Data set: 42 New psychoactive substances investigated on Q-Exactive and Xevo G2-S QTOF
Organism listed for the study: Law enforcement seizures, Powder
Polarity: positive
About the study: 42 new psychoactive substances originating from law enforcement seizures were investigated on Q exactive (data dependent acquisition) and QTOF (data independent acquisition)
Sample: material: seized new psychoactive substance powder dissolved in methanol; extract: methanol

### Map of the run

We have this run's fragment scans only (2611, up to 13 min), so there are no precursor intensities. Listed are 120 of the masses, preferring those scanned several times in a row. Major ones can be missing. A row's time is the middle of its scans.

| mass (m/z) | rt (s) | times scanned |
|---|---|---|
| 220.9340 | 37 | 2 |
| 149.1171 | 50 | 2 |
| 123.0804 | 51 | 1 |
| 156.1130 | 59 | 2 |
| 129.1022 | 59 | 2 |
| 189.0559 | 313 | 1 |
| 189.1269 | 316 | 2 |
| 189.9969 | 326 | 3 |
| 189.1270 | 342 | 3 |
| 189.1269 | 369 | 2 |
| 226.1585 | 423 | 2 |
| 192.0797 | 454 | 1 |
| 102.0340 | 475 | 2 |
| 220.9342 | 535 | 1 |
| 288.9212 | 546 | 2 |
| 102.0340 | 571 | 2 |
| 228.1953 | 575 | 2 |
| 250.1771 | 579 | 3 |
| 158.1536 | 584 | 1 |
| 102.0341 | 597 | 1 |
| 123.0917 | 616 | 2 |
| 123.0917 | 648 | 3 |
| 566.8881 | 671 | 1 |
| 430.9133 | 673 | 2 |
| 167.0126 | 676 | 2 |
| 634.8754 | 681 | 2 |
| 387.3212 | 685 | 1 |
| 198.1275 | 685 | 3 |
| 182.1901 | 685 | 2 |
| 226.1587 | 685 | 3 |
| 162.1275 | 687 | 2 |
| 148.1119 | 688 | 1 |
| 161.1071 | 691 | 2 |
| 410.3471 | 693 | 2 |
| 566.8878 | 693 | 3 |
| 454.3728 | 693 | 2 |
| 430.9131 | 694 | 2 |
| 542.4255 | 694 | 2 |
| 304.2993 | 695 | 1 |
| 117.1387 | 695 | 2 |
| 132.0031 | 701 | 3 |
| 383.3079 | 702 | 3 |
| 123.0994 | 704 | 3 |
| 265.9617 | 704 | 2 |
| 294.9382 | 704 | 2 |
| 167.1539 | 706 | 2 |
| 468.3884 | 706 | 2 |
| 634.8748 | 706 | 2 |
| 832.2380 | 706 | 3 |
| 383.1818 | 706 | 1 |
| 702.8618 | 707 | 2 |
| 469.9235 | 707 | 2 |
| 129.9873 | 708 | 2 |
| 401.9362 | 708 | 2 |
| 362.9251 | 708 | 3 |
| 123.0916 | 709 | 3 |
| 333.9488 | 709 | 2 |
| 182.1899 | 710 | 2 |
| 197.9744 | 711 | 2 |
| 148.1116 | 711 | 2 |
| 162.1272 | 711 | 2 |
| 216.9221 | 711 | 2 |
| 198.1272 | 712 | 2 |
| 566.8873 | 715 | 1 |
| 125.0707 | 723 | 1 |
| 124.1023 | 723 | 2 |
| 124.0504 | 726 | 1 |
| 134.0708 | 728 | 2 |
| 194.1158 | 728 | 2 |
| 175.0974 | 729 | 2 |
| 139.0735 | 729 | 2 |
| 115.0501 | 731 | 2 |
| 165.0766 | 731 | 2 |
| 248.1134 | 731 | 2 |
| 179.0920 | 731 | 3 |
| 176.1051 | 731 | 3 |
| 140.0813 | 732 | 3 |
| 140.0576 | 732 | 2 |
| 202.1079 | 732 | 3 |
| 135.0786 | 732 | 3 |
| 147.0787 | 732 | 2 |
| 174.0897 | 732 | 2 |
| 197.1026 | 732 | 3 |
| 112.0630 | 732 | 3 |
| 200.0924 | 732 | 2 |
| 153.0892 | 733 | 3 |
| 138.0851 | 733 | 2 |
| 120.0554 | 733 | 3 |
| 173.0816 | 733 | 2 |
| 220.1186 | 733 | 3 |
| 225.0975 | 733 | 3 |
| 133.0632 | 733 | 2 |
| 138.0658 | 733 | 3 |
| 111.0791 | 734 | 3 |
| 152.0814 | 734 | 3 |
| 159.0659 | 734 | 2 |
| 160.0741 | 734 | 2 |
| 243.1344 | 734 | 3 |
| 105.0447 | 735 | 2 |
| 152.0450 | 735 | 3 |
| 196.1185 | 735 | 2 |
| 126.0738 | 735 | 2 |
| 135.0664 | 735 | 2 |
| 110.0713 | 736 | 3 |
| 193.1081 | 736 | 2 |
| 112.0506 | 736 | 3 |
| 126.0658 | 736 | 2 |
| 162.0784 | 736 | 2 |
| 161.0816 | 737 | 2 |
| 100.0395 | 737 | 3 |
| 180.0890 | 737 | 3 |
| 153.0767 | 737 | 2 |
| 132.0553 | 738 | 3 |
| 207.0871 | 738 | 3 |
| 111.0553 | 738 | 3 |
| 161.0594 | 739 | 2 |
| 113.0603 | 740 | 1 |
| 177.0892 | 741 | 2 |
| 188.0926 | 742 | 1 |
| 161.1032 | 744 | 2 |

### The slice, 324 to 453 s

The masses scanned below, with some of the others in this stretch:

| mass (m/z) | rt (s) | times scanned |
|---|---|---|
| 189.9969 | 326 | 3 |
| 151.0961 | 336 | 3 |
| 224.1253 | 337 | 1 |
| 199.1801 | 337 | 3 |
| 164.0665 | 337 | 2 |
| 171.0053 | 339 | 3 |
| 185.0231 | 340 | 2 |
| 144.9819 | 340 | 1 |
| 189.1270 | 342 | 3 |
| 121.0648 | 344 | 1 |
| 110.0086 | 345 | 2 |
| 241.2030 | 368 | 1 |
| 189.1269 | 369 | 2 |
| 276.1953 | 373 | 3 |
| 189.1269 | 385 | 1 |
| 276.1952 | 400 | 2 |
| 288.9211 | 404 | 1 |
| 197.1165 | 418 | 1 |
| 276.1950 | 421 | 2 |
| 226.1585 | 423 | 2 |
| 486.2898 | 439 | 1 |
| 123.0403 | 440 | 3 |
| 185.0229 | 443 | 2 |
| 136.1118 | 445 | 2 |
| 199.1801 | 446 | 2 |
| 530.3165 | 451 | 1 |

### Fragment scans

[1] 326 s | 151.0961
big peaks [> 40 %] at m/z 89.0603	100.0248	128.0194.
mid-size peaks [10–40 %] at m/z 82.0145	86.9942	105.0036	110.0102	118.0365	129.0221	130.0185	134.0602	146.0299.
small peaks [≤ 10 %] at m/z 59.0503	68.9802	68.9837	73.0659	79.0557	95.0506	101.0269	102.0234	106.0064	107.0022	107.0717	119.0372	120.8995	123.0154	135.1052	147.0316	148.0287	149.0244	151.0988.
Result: The ion is C6H15O4+. Some main peaks are unassigned, so the spectrum may be mixed.

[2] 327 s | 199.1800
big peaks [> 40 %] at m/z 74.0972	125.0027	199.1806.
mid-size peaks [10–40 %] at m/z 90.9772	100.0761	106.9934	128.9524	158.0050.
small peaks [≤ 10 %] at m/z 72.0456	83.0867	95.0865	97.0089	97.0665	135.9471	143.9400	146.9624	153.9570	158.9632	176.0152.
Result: Ion C11H23N2O+, likely [M+H]+ of C11H22N2O; structure open.

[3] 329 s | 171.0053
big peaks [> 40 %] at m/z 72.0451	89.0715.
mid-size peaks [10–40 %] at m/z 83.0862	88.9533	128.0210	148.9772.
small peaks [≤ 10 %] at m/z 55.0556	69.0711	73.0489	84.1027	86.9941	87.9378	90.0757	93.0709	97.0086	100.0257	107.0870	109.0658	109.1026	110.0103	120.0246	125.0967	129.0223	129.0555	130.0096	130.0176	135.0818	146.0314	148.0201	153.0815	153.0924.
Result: Unassigned.

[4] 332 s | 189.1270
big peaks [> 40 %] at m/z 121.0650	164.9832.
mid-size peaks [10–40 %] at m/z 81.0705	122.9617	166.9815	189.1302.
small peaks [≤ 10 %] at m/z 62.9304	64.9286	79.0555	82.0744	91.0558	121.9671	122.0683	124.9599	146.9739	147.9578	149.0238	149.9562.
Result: Losses from the precursor: C5H8 to 121.0650. Low-mass fragments fit 81.0705 C6H9+.

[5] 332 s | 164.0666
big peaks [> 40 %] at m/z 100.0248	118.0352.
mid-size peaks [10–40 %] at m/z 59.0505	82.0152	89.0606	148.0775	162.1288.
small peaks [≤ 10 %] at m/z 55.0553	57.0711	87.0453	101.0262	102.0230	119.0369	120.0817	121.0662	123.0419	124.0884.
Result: Probably not a sample metabolite as such: magnesium adduct ion, MgC6H10N3O+. This scan alone may not settle the call. Estimated probability 0.85.

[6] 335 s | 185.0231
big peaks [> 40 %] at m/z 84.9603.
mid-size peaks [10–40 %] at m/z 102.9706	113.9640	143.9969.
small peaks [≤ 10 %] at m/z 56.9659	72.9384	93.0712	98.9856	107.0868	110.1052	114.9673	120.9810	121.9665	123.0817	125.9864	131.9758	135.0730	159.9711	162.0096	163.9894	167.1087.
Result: Probably not a sample metabolite as such: calcium adduct ion, CaC6H8N3Na+. Estimated probability 0.73.

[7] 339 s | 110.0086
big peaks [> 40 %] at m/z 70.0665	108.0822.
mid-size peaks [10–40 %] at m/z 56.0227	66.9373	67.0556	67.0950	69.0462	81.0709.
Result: Unassigned.

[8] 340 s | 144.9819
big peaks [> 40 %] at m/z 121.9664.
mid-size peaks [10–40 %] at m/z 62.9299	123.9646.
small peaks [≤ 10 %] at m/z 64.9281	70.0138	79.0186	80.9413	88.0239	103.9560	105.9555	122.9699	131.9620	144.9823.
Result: Likely inorganic or metal-containing ion. Estimated probability 0.80.

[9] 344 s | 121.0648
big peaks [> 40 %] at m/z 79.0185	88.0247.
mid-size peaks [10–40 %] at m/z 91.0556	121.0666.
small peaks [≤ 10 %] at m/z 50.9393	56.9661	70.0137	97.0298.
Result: The ion is C8H9O+. Estimated probability 0.98.
Peak assignments: m/z 121.0666 C8H9O+ (precursor); m/z 91.0556 C7H7+ loss of CH2O; m/z 79.0185 C5H3O+ loss of C3H6

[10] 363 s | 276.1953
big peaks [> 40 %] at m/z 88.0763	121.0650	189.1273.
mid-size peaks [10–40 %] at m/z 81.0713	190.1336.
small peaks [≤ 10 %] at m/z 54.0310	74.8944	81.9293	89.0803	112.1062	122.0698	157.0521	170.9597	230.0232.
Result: Ion C17H26NO2+, likely [M+H]+ of C17H25NO2; structure open. Estimated probability 0.97.
Chance of each structure for C17H25NO2 [M+H]+: 3-MeO-PCMo, COc1cccc(C2(N3CCOCC3)CCCCC2)c1, p=0.44; 4-[1-(4-methoxyphenyl)cyclohexyl]morpholine, COc1ccc(C2(N3CCOCC3)CCCCC2)cc1, p=0.03; not listed, p=0.53
Peak assignments: m/z 189.1273 C13H17O+ loss of C4H9NO; m/z 121.0650 C8H9O+; m/z 88.0763 C4H10NO+; m/z 81.0713 C6H9+

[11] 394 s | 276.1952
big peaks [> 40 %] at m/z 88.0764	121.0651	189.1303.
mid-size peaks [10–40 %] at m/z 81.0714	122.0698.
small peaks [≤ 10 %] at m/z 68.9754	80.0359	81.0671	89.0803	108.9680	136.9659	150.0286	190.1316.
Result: Ion C17H26NO2+, likely [M+H]+ of C17H25NO2; structure open. This scan alone may not settle the call. Estimated probability 0.91.
Chance of each structure for C17H25NO2 [M+H]+: CCCC(C(=O)c1ccc(OC)c(C)c1)N1CCCC1 (in silico), p=0.10; CCCC(C(=O)c1ccc(OCC)cc1)N1CCCC1 (in silico), p=0.03; not listed, p=0.87
Peak assignments: m/z 121.0651 C8H9O+; m/z 88.0764 C4H10NO+; m/z 81.0714 C6H9+

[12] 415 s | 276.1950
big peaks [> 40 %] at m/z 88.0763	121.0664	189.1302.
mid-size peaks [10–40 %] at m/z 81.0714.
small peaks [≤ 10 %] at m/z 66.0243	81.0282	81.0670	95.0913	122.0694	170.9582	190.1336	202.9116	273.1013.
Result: The ion is C17H26NO2+. This scan alone may not settle the call. Estimated probability 0.92.
Chance of each structure for C17H25NO2 [M+H]+: 5-MeO-DiBF, COc1ccc2occ(CCN(C(C)C)C(C)C)c2c1, p=0.17; not listed, p=0.83
Peak assignments: m/z 121.0664 C8H9O+; m/z 88.0763 C4H10NO+; m/z 81.0714 C6H9+

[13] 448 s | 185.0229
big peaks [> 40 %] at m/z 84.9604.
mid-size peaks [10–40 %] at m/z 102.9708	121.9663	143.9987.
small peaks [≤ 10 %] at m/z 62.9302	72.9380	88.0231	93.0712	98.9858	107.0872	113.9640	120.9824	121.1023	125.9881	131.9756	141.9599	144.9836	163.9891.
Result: Probably not a sample metabolite as such: calcium adduct ion, CaC6H8N3Na+. Estimated probability 0.73.

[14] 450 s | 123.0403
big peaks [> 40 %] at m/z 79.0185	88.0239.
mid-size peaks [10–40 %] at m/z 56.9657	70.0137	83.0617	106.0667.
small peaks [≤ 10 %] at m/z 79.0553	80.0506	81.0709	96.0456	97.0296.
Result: Unknown.

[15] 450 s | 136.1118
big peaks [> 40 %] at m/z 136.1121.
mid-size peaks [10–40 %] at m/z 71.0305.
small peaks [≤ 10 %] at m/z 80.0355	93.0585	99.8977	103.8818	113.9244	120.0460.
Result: Best ion formula, uncertain: C9H14N+.

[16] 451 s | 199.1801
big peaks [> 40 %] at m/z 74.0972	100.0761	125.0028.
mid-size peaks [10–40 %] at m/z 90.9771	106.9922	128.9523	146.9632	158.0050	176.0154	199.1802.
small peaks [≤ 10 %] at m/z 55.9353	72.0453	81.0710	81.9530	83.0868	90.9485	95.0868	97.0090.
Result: Ion C11H23N2O+, likely [M+H]+ of C11H22N2O; structure open.

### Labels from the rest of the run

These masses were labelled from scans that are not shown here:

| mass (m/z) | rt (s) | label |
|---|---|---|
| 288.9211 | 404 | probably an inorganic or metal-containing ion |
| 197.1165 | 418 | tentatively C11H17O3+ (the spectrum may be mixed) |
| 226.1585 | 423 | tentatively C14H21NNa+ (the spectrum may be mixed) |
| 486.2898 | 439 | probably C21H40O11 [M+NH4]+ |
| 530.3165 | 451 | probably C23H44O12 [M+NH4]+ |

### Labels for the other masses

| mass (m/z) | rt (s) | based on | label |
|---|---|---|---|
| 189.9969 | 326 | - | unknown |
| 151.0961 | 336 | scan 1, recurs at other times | probably C6H15O4+ (the spectrum may be mixed) (perhaps background, or a peak's tail) |
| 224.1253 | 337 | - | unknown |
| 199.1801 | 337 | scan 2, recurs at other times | probably C11H22N2O [M+H]+ (perhaps background, or a peak's tail) |
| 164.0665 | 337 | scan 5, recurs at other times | probably a magnesium adduct ion (perhaps background, or a peak's tail) |
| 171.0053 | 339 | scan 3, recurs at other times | unknown (perhaps background, or a peak's tail) |
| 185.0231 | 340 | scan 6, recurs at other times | probably a calcium adduct ion (perhaps background, or a peak's tail) |
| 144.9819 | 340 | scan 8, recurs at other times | probably an inorganic or metal-containing ion (perhaps background, or a peak's tail) |
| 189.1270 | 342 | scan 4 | unknown |
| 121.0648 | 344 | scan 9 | C8H9O+ |
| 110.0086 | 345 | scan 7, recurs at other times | unknown (perhaps background, or a peak's tail) |
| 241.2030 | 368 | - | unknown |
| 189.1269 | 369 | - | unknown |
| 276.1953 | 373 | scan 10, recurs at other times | probably C17H25NO2 [M+H]+ (perhaps background, or a peak's tail) |
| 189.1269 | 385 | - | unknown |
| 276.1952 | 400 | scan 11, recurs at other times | probably C17H25NO2 [M+H]+ (perhaps background, or a peak's tail) |
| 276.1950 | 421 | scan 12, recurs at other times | probably C17H26NO2+ (perhaps background, or a peak's tail) |
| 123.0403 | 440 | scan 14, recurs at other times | unknown (perhaps background, or a peak's tail) |
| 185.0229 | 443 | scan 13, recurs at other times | probably a calcium adduct ion (perhaps background, or a peak's tail) |
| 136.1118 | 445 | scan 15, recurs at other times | tentatively C9H14N+ (perhaps background, or a peak's tail) |
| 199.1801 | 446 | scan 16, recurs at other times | probably C11H22N2O [M+H]+ (perhaps background, or a peak's tail) |